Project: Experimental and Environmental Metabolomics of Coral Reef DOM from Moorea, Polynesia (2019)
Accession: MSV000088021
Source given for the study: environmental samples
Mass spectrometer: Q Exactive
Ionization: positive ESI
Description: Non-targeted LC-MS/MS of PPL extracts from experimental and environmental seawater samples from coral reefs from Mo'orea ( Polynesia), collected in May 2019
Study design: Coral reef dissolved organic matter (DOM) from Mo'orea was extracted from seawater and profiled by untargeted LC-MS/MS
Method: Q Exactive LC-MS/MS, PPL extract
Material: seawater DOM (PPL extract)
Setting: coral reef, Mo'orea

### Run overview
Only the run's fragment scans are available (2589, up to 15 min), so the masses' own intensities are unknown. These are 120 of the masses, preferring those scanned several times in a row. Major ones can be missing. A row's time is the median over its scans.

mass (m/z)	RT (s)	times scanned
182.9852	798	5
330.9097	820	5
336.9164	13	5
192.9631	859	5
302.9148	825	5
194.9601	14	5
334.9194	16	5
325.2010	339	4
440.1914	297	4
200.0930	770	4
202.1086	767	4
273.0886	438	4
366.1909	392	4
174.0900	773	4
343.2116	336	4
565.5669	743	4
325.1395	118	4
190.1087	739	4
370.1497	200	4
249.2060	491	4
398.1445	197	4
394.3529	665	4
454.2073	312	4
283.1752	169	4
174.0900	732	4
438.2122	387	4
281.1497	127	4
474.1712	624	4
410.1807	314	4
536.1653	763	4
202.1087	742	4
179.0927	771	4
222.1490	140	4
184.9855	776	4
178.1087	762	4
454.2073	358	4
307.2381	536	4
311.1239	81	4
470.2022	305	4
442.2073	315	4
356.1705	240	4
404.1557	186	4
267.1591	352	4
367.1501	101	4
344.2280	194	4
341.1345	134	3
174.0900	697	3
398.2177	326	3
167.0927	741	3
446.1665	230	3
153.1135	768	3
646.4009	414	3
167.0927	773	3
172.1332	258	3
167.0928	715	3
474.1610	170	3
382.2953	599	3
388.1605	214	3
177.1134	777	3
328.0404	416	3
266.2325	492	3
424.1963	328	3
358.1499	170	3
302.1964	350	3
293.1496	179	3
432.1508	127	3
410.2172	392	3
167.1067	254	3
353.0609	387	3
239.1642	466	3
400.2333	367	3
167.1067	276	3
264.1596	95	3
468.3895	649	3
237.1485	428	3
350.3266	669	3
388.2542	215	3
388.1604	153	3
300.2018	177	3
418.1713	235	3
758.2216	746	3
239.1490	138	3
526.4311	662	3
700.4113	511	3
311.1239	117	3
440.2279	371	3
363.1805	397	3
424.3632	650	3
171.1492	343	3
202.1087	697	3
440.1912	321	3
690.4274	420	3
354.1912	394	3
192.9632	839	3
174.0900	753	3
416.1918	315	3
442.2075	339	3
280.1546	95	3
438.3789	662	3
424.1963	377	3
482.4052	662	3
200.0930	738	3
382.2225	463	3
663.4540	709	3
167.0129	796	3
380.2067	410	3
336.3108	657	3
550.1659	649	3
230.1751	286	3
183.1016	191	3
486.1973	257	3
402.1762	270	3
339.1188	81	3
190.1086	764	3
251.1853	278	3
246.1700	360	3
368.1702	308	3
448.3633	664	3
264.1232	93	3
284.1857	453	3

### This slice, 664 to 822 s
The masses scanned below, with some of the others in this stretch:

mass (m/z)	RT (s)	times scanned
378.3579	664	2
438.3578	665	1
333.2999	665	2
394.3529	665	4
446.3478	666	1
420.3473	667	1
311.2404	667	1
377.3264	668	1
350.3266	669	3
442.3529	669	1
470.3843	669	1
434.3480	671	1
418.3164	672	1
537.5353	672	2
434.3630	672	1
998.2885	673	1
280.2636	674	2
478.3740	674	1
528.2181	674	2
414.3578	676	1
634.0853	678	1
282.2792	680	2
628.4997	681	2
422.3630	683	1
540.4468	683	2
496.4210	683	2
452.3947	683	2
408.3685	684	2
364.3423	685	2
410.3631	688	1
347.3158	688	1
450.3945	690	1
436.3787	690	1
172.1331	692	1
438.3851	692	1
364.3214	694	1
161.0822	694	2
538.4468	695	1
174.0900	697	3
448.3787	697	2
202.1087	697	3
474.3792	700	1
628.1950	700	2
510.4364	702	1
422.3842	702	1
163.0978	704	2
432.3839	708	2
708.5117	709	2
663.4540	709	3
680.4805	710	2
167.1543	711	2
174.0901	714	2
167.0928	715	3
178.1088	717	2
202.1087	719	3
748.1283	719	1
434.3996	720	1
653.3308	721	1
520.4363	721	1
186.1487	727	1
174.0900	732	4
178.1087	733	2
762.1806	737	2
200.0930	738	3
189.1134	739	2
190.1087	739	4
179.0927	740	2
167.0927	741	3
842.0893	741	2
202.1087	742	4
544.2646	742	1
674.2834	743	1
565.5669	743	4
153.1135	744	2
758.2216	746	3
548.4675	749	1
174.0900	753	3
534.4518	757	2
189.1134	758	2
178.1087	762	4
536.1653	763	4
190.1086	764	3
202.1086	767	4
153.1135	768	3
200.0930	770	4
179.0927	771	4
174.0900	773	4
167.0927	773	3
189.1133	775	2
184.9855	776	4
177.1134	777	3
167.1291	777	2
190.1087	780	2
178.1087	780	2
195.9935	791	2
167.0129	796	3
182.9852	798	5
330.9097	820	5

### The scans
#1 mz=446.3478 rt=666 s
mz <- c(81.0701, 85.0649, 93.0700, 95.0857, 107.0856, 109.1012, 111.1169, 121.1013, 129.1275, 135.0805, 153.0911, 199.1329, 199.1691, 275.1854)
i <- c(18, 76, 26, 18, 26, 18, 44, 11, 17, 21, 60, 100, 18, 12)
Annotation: Ion C24H48NO6+, likely [M+NH4]+ of C24H44O6; structure open. Estimated probability 0.75.
Peaks: m/z 275.1854 C14H27O5+; m/z 199.1691 C12H23O2+; m/z 199.1329 C11H19O3+; m/z 153.0911 C9H13O2+; m/z 135.0805 C9H11O+; m/z 129.1275 C8H17O+; m/z 121.1013 C9H13+; m/z 111.1169 C8H15+; m/z 109.1012 C8H13+; m/z 107.0856 C8H11+; m/z 95.0857 C7H11+; m/z 93.0700 C7H9+; m/z 85.0649 C5H9O+; m/z 81.0701 C6H9+

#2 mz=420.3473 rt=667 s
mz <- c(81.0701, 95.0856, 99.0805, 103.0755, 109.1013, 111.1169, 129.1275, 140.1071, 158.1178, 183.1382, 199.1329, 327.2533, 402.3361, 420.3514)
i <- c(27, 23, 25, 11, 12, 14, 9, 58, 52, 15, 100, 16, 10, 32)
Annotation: Ion C26H46NO3+, likely [M+H]+ of C26H45NO3; structure open. Estimated probability 0.86.
Peaks: m/z 420.3514 C26H46NO3+ precursor; m/z 402.3361 C26H44NO2+; m/z 199.1329 C11H19O3+; m/z 183.1382 C11H19O2+; m/z 158.1178 C8H16NO2+; m/z 140.1071 C8H14NO+; m/z 129.1275 C8H17O+; m/z 111.1169 C8H15+; m/z 109.1013 C8H13+; m/z 103.0755 C5H11O2+; m/z 99.0805 C6H11O+; m/z 95.0856 C7H11+; m/z 81.0701 C6H9+

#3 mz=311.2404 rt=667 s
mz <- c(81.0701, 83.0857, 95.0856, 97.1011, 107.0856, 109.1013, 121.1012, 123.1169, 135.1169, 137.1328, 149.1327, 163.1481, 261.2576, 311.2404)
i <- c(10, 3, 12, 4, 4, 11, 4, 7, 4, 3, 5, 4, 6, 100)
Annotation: Small ions: 163.1481 C12H19+, 149.1327 C11H17+, 137.1328 C10H17+, 135.1169 C10H15+, 123.1169 C9H15+, 121.1012 C9H13+, 109.1013 C8H13+, 107.0856 C8H11+, 97.1011 C7H13+, 95.0856 C7H11+, 83.0857 C6H11+, 81.0701 C6H9+. Candidate ion formulas, none certain: C19H35OS+, score 0.41.

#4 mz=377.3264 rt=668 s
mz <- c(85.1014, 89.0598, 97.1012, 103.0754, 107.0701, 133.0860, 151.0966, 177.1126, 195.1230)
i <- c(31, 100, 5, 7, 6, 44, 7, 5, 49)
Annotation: Ion C21H45O5+, likely [M+H]+ of C21H44O5; structure open. Estimated probability 0.97. Class: Organooxygen compounds.
Peaks: m/z 195.1230 C8H19O5+; m/z 151.0966 C6H15O4+; m/z 107.0701 C4H11O3+; m/z 103.0754 C5H11O2+; m/z 97.1012 C7H13+; m/z 85.1014 C6H13+
Candidates for C21H44O5 [M+H]+, with the chance of each: 2-[2-[2-(2-tridecoxyethoxy)ethoxy]ethoxy]ethanol, CCCCCCCCCCCCCOCCOCCOCCOCCO: 0.43; 2-[2-[2-[2-(11-methyldodecoxy)ethoxy]ethoxy]ethoxy]ethanol, CC(C)CCCCCCCCCCOCCOCCOCCOCCO: 0.05; something else: 0.52

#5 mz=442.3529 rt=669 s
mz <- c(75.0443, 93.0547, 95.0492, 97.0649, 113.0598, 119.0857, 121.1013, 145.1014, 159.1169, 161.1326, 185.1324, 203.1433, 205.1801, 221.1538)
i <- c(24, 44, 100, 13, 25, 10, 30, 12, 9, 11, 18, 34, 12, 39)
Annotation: The ion is C25H48NO5+. Estimated probability 0.98.
Peaks: m/z 221.1538 C14H21O2+; m/z 205.1801 C11H25O3+; m/z 203.1433 C14H19O+; m/z 185.1324 C14H17+; m/z 161.1326 C12H17+; m/z 159.1169 C12H15+; m/z 145.1014 C11H13+; m/z 121.1013 C9H13+; m/z 119.0857 C9H11+; m/z 113.0598 C6H9O2+; m/z 97.0649 C6H9O+; m/z 95.0492 C6H7O+; m/z 93.0547 C3H9O3+; m/z 75.0443 C3H7O2+

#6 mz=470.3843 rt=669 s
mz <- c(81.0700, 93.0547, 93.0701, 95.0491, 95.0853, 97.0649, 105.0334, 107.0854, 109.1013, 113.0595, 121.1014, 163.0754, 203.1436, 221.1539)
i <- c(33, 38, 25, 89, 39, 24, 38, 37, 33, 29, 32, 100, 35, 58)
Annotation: Tentative composition C27H52NO5+. This scan alone may not settle the call. Estimated probability 0.89.
Peaks: m/z 221.1539 C14H21O2+; m/z 203.1436 C14H19O+; m/z 163.0754 C10H11O2+; m/z 121.1014 C9H13+; m/z 113.0595 C6H9O2+; m/z 109.1013 C8H13+; m/z 107.0854 C8H11+; m/z 105.0334 C7H5O+; m/z 97.0649 C6H9O+; m/z 95.0853 C7H11+; m/z 95.0491 C6H7O+; m/z 93.0701 C7H9+; m/z 93.0547 C3H9O3+; m/z 81.0700 C6H9+

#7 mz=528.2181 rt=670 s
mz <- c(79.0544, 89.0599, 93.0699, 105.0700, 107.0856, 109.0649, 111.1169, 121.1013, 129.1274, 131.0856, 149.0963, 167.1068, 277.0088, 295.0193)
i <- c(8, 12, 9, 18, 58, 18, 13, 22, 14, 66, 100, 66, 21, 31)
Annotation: Small ions: 167.1068 C10H15O2+, 149.0963 C10H13O+, 131.0856 C10H11+, 129.1274 C8H17O+, 121.1013 C9H13+, 111.1169 C8H15+, 109.0649 C7H9O+, 107.0856 C8H11+, 105.0700 C8H9+, 93.0699 C7H9+, 89.0599 C4H9O2+, 79.0544 C6H7+. Candidate ion formulas, none certain: C23H34N3O11+, score 0.10.

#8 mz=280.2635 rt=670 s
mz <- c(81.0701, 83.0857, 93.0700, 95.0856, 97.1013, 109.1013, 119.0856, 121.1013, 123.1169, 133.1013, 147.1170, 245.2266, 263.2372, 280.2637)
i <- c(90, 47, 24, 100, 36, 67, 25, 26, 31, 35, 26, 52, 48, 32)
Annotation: The ion is C18H34NO+. Estimated probability 0.99.
Peaks: m/z 280.2637 C18H34NO+ precursor; m/z 263.2372 C18H31O+; m/z 245.2266 C18H29+; m/z 147.1170 C11H15+; m/z 133.1013 C10H13+; m/z 123.1169 C9H15+; m/z 121.1013 C9H13+; m/z 119.0856 C9H11+; m/z 109.1013 C8H13+; m/z 97.1013 C7H13+; m/z 95.0856 C7H11+; m/z 93.0700 C7H9+; m/z 83.0857 C6H11+; m/z 81.0701 C6H9+

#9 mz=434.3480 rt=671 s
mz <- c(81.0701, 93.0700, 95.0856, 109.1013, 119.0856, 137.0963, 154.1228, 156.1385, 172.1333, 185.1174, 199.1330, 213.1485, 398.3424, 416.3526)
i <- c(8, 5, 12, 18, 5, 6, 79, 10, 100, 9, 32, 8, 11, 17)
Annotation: Tentative composition C23H48NO6+. This scan alone may not settle the call. Estimated probability 0.71.
Peaks: m/z 213.1485 C12H21O3+; m/z 199.1330 C11H19O3+; m/z 185.1174 C10H17O3+; m/z 172.1333 C9H18NO2+; m/z 156.1385 C9H18NO+; m/z 154.1228 C9H16NO+; m/z 137.0963 C9H13O+; m/z 119.0856 C9H11+; m/z 109.1013 C8H13+; m/z 95.0856 C7H11+; m/z 93.0700 C7H9+; m/z 81.0701 C6H9+

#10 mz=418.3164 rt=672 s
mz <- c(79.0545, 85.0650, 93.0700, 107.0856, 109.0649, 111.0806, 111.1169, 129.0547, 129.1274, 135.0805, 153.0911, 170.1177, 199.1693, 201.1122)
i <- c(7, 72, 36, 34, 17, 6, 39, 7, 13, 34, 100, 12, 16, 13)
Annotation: Ion C22H44NO6+, likely [M+NH4]+ of C22H40O6; structure open. Estimated probability 0.93.
Peaks: m/z 201.1122 C10H17O4+; m/z 199.1693 C12H23O2+; m/z 170.1177 C9H16NO2+; m/z 153.0911 C9H13O2+; m/z 135.0805 C9H11O+; m/z 129.1274 C8H17O+; m/z 129.0547 C6H9O3+; m/z 111.1169 C8H15+; m/z 111.0806 C7H11O+; m/z 109.0649 C7H9O+; m/z 107.0856 C8H11+; m/z 93.0700 C7H9+; m/z 85.0650 C5H9O+; m/z 79.0545 C6H7+

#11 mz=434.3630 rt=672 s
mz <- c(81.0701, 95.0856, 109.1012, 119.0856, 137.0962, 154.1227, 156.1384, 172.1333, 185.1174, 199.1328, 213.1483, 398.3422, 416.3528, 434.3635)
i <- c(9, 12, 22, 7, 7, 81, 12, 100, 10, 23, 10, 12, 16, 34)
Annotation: The ion is C27H48NO3+. Estimated probability 0.99.
Peaks: m/z 434.3635 C27H48NO3+ precursor; m/z 416.3528 C27H46NO2+; m/z 398.3422 C27H44NO+; m/z 213.1483 C12H21O3+; m/z 199.1328 C11H19O3+; m/z 185.1174 C10H17O3+; m/z 172.1333 C9H18NO2+; m/z 156.1384 C9H18NO+; m/z 154.1227 C9H16NO+; m/z 137.0962 C9H13O+; m/z 119.0856 C9H11+; m/z 109.1012 C8H13+; m/z 95.0856 C7H11+; m/z 81.0701 C6H9+

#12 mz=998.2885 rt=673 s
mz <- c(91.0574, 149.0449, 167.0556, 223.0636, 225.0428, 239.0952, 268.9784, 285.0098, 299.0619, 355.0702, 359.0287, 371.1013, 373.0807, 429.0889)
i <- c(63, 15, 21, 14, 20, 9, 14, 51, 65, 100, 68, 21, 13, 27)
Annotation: Reads as siloxane background ion. Estimated probability 0.95.

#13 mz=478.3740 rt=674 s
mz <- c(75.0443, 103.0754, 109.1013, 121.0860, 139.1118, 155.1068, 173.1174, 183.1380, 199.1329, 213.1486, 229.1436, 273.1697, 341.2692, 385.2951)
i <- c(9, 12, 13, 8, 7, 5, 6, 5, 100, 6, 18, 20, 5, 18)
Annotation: Ion C25H52NO7+, likely [M+NH4]+ of C25H48O7; structure open. Estimated probability 0.93.
Peaks: m/z 385.2951 C22H41O5+; m/z 229.1436 C12H21O4+; m/z 213.1486 C12H21O3+; m/z 199.1329 C11H19O3+; m/z 183.1380 C11H19O2+; m/z 173.1174 C9H17O3+; m/z 155.1068 C9H15O2+; m/z 139.1118 C9H15O+; m/z 121.0860 C5H13O3+; m/z 109.1013 C8H13+; m/z 103.0754 C5H11O2+; m/z 75.0443 C3H7O2+

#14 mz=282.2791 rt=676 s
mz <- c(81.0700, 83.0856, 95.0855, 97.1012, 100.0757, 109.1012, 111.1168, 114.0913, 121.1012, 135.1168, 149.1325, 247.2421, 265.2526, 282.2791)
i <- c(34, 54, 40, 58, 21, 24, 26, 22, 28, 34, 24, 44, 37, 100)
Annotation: The ion is C18H36NO+. Estimated probability 1.00.
Peaks: m/z 282.2791 C18H36NO+ precursor; m/z 265.2526 C18H33O+; m/z 247.2421 C18H31+; m/z 149.1325 C11H17+; m/z 135.1168 C10H15+; m/z 121.1012 C9H13+; m/z 114.0913 C6H12NO+; m/z 111.1168 C8H15+; m/z 109.1012 C8H13+; m/z 100.0757 C5H10NO+; m/z 97.1012 C7H13+; m/z 95.0855 C7H11+; m/z 83.0856 C6H11+; m/z 81.0700 C6H9+

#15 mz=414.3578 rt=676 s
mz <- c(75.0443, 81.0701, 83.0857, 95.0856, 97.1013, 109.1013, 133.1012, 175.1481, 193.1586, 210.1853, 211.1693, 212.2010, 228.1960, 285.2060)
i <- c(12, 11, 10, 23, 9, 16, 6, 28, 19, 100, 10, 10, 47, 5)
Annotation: Tentative composition C24H48NO4+. Estimated probability 0.85.
Peaks: m/z 285.2060 C16H29O4+; m/z 228.1960 C13H26NO2+; m/z 212.2010 C13H26NO+; m/z 211.1693 C13H23O2+; m/z 210.1853 C13H24NO+; m/z 193.1586 C13H21O+; m/z 175.1481 C13H19+; m/z 133.1012 C10H13+; m/z 109.1013 C8H13+; m/z 97.1013 C7H13+; m/z 95.0856 C7H11+; m/z 83.0857 C6H11+; m/z 81.0701 C6H9+; m/z 75.0443 C3H7O2+

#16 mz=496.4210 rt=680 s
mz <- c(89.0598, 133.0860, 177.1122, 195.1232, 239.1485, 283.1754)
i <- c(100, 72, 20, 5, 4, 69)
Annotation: Ion C26H58NO7+, likely [M+NH4]+ of C26H54O7; structure open. Estimated probability 0.92.
Peaks: m/z 283.1754 C12H27O7+; m/z 239.1485 C10H23O6+; m/z 195.1232 C8H19O5+

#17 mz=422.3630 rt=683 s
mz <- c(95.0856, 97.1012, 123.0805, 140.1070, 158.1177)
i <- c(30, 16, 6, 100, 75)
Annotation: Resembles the [M+H]+ spectrum of FA 18:1 amide of gamma-aminobutyric acid (m/z 368.3159); the precursor differs by +C4H6. Likely C26H47NO3, observed as [M+H]+. The link is tentative.
Peaks: m/z 158.1177 C8H16NO2+; m/z 140.1070 C8H14NO+; m/z 123.0805 C8H11O+; m/z 97.1012 C7H13+; m/z 95.0856 C7H11+

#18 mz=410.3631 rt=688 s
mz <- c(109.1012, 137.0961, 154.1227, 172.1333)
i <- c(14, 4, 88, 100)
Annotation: Ion C25H48NO3+, likely [M+H]+ of C25H47NO3; structure open. Estimated probability 0.95.
Peaks: m/z 172.1333 C9H18NO2+; m/z 154.1227 C9H16NO+; m/z 137.0961 C9H13O+; m/z 109.1012 C8H13+
Candidates for C25H47NO3 [M+H]+, with the chance of each: CCCCCCCCCCCCCCCC(=O)NCC1(CC(=O)O)CCCCC1 (in silico): 0.15; 2-(hexadecanoylamino)-6-methyl-5-methylideneheptanoic acid, C=C(CCC(NC(=O)CCCCCCCCCCCCCCC)C(=O)O)C(C)C: 0.05; something else: 0.80

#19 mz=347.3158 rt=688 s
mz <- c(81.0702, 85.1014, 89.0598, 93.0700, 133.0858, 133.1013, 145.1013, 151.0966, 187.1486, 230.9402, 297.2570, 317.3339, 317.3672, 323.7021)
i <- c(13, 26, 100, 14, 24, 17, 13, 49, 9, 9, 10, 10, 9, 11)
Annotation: Ion C20H43O4+, likely [M+H]+ of C20H42O4; structure open. Estimated probability 0.93. Class: Organooxygen compounds.
Peaks: m/z 151.0966 C6H15O4+; m/z 133.1013 C10H13+; m/z 93.0700 C7H9+; m/z 85.1014 C6H13+; m/z 81.0702 C6H9+
Candidates for C20H42O4 [M+H]+, with the chance of each: 2-[2-(2-tetradecoxyethoxy)ethoxy]ethanol, CCCCCCCCCCCCCCOCCOCCOCCO: 0.53; something else: 0.47

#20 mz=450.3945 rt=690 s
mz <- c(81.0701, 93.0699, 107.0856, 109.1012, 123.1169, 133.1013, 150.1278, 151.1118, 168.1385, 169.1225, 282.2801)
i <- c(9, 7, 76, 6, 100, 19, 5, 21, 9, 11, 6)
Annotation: Tentative composition C28H52NO3+. Estimated probability 0.81.
Peaks: m/z 282.2801 C18H36NO+; m/z 169.1225 C10H17O2+; m/z 168.1385 C10H18NO+; m/z 151.1118 C10H15O+; m/z 150.1278 C10H16N+; m/z 133.1013 C10H13+; m/z 123.1169 C9H15+; m/z 109.1012 C8H13+; m/z 107.0856 C8H11+; m/z 93.0699 C7H9+; m/z 81.0701 C6H9+

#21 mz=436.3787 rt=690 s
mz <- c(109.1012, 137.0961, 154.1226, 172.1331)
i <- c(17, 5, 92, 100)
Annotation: Level 3: related to FA 18:1 amide of gamma-aminobutyric acid, with +C5H8 (+68.0626 Da). Likely C27H49NO3, observed as [M+H]+. The link is tentative.
Peaks: m/z 172.1331 C9H18NO2+; m/z 154.1226 C9H16NO+; m/z 137.0961 C9H13O+; m/z 109.1012 C8H13+

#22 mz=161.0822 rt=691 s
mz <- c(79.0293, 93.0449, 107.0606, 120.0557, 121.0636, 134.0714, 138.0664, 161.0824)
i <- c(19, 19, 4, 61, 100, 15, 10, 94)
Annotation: The ion is C8H9N4+. Estimated probability 1.00.
Peaks: m/z 161.0824 C8H9N4+ precursor; m/z 134.0714 C7H8N3+; m/z 121.0636 C6H7N3+•; m/z 120.0557 C6H6N3+; m/z 107.0606 C6H7N2+; m/z 93.0449 C5H5N2+; m/z 79.0293 C4H3N2+

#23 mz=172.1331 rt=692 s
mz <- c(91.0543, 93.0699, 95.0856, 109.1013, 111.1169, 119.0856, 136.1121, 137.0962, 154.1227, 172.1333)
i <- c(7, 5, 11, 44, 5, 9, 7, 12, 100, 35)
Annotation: Putatively gabapentin (C9H17NO2, [M+H]+): NCC1(CC(=O)O)CCCCC1 Stereochemistry is not determined.
Peaks: m/z 172.1333 C9H18NO2+ precursor; m/z 154.1227 C9H16NO+; m/z 137.0962 C9H13O+; m/z 136.1121 C9H14N+; m/z 119.0856 C9H11+; m/z 109.1013 C8H13+; m/z 95.0856 C7H11+; m/z 93.0699 C7H9+; m/z 91.0543 C7H7+

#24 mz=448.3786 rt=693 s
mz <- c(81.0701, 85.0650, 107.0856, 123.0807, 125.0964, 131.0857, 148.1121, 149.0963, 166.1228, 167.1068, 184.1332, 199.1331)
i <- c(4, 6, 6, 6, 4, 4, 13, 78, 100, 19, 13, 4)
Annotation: The ion is C28H50NO3+. Estimated probability 0.99.
Peaks: m/z 199.1331 C11H19O3+; m/z 184.1332 C10H18NO2+; m/z 167.1068 C10H15O2+; m/z 166.1228 C10H16NO+; m/z 149.0963 C10H13O+; m/z 148.1121 C10H14N+; m/z 131.0857 C10H11+; m/z 125.0964 C8H13O+; m/z 123.0807 C8H11O+; m/z 107.0856 C8H11+; m/z 85.0650 C5H9O+; m/z 81.0701 C6H9+

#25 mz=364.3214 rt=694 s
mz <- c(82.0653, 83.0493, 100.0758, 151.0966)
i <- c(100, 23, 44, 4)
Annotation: The ion is C23H42NO2+. Estimated probability 0.99.
Peaks: m/z 100.0758 C5H10NO+; m/z 83.0493 C5H7O+; m/z 82.0653 C5H8N+

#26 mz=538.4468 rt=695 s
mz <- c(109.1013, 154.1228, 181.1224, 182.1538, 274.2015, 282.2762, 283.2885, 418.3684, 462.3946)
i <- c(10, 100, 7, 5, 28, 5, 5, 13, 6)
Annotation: Ion C32H60NO5+, likely [M+H]+ of C32H59NO5; structure open. Estimated probability 0.97.
Peaks: m/z 462.3946 C29H52NO3+; m/z 418.3684 C27H48NO2+; m/z 274.2015 C14H28NO4+; m/z 182.1538 C11H20NO+; m/z 181.1224 C11H17O2+; m/z 154.1228 C9H16NO+; m/z 109.1013 C8H13+
Candidates for C32H59NO5 [M+H]+, with the chance of each: CCCCCCCCC=CCCCCCCCC(=O)NCC1(CC(=O)OCCOCCOC)CCCCC1 (in silico): 0.16; something else: 0.84

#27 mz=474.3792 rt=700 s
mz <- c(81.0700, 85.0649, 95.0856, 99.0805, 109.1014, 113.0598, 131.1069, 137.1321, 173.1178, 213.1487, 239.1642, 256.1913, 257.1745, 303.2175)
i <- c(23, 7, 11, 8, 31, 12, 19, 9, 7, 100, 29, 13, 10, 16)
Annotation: Tentative composition C26H52NO6+. Estimated probability 0.88.
Peaks: m/z 303.2175 C16H31O5+; m/z 257.1745 C14H25O4+; m/z 256.1913 C14H26NO3+; m/z 239.1642 C14H23O3+; m/z 213.1487 C12H21O3+; m/z 173.1178 C9H17O3+; m/z 137.1321 C10H17+; m/z 131.1069 C7H15O2+; m/z 113.0598 C6H9O2+; m/z 109.1014 C8H13+; m/z 99.0805 C6H11O+; m/z 95.0856 C7H11+; m/z 85.0649 C5H9O+; m/z 81.0700 C6H9+

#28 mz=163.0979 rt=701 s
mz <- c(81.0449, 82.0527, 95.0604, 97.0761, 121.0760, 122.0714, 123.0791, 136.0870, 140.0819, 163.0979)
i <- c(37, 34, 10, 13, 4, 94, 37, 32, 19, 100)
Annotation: The ion is C8H11N4+. Estimated probability 1.00.
Peaks: m/z 163.0979 C8H11N4+ precursor; m/z 136.0870 C7H10N3+; m/z 123.0791 C6H9N3+•; m/z 122.0714 C6H8N3+; m/z 121.0760 C7H9N2+; m/z 97.0761 C5H9N2+; m/z 95.0604 C5H7N2+; m/z 81.0449 C4H5N2+

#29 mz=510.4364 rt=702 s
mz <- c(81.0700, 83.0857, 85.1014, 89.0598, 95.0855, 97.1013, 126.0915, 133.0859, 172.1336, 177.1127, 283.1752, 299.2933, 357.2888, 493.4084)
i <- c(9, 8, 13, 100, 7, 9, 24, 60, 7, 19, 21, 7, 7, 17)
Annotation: The ion is C27H60NO7+. Estimated probability 1.00.
Peaks: m/z 283.1752 C12H27O7+; m/z 172.1336 C9H18NO2+; m/z 97.1013 C7H13+; m/z 95.0855 C7H11+; m/z 85.1014 C6H13+; m/z 83.0857 C6H11+; m/z 81.0700 C6H9+

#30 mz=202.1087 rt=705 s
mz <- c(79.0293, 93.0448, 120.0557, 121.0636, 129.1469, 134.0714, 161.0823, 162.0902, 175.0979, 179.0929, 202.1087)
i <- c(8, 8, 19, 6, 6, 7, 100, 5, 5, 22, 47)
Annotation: The ion is C10H12N5+. Estimated probability 0.99.
Peaks: m/z 202.1087 C10H12N5+ precursor; m/z 175.0979 C9H11N4+; m/z 161.0823 C8H9N4+; m/z 134.0714 C7H8N3+; m/z 120.0557 C6H6N3+; m/z 93.0448 C5H5N2+; m/z 79.0293 C4H3N2+

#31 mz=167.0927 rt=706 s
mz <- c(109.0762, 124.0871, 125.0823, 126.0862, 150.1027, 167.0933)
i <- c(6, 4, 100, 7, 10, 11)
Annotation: Ion C7H11N4O+, likely [M+H]+ of C7H10N4O; structure open. Estimated probability 0.95.
Peaks: m/z 167.0933 C7H11N4O+ precursor; m/z 125.0823 C5H9N4+; m/z 124.0871 C6H10N3+; m/z 109.0762 C6H9N2+
Candidates for C7H10N4O [M+H]+, with the chance of each: CC(=O)Nc1nc(C)nc(C)n1 (in silico): 0.06; CC(=O)Nc1nnc(C)c(C)n1 (in silico): 0.05; N-[6-(methylamino)pyrimidin-4-yl]acetamide, CNc1cc(NC(C)=O)ncn1: 0.04; something else: 0.85

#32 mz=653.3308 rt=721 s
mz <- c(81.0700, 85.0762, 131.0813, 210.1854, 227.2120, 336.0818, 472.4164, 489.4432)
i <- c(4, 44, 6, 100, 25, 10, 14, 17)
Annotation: Small ions: 131.0813 C5H11N2O2+, 85.0762 C4H9N2+.

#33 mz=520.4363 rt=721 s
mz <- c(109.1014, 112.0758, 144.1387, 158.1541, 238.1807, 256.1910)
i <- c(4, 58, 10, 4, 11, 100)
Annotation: Tentative composition C32H58NO4+. Estimated probability 0.82.
Peaks: m/z 256.1910 C14H26NO3+; m/z 238.1807 C14H24NO2+; m/z 158.1541 C9H20NO+; m/z 144.1387 C8H18NO+; m/z 112.0758 C6H10NO+; m/z 109.1014 C8H13+

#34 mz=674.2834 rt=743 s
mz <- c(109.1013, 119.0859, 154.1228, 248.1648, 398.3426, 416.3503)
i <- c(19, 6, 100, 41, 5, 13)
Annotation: Small ions: 154.1228 C9H16NO+, 119.0859 C9H11+, 109.1013 C8H13+.

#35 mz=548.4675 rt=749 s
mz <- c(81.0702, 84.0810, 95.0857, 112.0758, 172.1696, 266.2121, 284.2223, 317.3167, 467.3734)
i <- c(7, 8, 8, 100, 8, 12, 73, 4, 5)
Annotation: The ion is C34H62NO4+. Estimated probability 0.90.
Peaks: m/z 284.2223 C16H30NO3+; m/z 266.2121 C16H28NO2+; m/z 172.1696 C10H22NO+; m/z 112.0758 C6H10NO+; m/z 95.0857 C7H11+; m/z 84.0810 C5H10N+; m/z 81.0702 C6H9+

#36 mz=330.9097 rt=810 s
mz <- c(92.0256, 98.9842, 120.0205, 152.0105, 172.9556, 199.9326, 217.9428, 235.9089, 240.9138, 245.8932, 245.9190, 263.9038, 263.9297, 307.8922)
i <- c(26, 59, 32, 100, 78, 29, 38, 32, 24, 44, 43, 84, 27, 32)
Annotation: Reads as inorganic or metal-containing ion. Estimated probability 0.80.

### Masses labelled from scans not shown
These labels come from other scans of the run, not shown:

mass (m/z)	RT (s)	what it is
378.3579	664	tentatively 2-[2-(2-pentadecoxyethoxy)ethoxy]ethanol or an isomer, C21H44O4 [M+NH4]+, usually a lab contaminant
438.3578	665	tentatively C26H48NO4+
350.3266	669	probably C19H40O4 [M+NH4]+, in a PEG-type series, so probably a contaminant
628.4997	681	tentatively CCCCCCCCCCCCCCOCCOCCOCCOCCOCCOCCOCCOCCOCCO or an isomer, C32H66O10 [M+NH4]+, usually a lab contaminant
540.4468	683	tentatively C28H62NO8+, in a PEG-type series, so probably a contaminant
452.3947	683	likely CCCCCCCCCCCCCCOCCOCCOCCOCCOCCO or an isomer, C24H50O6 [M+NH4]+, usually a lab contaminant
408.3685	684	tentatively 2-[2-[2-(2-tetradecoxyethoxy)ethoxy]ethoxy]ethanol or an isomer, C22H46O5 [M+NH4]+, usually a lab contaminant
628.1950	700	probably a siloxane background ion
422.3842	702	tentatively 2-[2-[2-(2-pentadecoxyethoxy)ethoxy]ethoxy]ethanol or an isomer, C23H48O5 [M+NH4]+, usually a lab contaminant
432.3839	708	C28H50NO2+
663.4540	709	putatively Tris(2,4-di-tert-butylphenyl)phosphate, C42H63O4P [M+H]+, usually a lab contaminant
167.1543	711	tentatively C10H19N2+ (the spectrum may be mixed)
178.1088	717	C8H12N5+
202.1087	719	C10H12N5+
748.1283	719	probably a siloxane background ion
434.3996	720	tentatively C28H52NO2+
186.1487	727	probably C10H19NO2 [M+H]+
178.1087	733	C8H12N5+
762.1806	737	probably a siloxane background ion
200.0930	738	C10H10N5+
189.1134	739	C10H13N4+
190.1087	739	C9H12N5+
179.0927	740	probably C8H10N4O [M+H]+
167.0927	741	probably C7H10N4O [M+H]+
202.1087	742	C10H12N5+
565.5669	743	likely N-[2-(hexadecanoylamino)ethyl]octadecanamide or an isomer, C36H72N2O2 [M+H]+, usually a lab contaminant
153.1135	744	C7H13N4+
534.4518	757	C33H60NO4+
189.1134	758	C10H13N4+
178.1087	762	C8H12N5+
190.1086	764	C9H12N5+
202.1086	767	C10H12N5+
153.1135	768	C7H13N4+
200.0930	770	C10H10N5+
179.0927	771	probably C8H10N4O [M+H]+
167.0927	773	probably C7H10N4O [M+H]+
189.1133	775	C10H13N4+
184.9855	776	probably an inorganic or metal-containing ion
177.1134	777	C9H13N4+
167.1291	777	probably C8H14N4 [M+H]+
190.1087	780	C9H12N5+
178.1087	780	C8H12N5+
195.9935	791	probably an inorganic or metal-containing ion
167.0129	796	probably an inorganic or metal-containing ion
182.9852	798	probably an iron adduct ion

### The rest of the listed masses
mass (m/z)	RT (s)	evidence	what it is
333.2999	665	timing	probably [M+H]+ of the molecule that gives 350.3266 (C19H40O4), in a PEG-type series, so probably a contaminant
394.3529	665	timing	probably [M+NH4]+ of the molecule that gives 377.3264 (C21H44O5)
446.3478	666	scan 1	probably C24H44O6 [M+NH4]+
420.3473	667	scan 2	probably C26H45NO3 [M+H]+
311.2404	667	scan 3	unassigned
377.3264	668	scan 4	probably C21H44O5 [M+H]+
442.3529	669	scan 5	C25H48NO5+
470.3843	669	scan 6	tentatively C27H52NO5+
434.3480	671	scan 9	tentatively C23H48NO6+
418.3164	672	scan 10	probably C22H40O6 [M+NH4]+
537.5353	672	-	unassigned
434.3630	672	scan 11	C27H48NO3+
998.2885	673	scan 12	probably a siloxane background ion
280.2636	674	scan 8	C18H34NO+
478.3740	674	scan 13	probably C25H48O7 [M+NH4]+
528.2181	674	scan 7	unassigned
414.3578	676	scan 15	tentatively C24H48NO4+
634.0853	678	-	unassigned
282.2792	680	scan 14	C18H36NO+
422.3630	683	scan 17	probably C26H47NO3 [M+H]+
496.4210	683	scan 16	probably C26H54O7 [M+NH4]+, in a PEG-type series, so probably a contaminant
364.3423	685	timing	probably [M+NH4]+ of the molecule that gives 347.3158 (C20H42O4)
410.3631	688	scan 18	probably C25H47NO3 [M+H]+
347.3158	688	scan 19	probably C20H42O4 [M+H]+
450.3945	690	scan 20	tentatively C28H52NO3+
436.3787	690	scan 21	probably C27H49NO3 [M+H]+
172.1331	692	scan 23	putatively gabapentin, C9H17NO2 [M+H]+
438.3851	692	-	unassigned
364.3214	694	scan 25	C23H42NO2+
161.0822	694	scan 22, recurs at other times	C8H9N4+ (perhaps background, or a peak's tail)
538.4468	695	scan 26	probably C32H59NO5 [M+H]+
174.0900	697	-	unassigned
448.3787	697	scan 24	C28H50NO3+
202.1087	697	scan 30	C10H12N5+
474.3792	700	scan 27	tentatively C26H52NO6+
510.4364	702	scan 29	C27H60NO7+
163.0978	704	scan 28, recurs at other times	C8H11N4+ (perhaps background, or a peak's tail)
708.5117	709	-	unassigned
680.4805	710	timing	probably [M+NH4]+ of the molecule that gives 663.4540 (putatively Tris(2,4-di-tert-butylphenyl)phosphate), usually a lab contaminant
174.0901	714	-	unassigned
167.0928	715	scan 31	probably C7H10N4O [M+H]+
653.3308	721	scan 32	unassigned
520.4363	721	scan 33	tentatively C32H58NO4+
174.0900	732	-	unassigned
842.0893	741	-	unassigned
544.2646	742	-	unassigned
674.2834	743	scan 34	unassigned
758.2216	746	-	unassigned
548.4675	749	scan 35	C34H62NO4+
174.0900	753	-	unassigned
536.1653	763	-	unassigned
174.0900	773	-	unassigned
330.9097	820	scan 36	probably an inorganic or metal-containing ion

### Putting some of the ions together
- At 668 s, 2 masses probably come from one molecule, C21H44O5: 377.3264 [M+H]+ and 394.3529 [M+NH4]+.
- At 669 s, 2 masses probably come from one molecule, C19H40O4, in a PEG-type series, so probably a contaminant: 350.3266 [M+NH4]+ and 333.2999 [M+H]+.
- At 688 s, 2 masses probably come from one molecule, C20H42O4: 347.3158 [M+H]+ and 364.3423 [M+NH4]+.
- At 709 s, 2 masses probably come from one molecule, putatively Tris(2,4-di-tert-butylphenyl)phosphate (C42H63O4P), usually a lab contaminant: 663.4540 [M+H]+ and 680.4805 [M+NH4]+.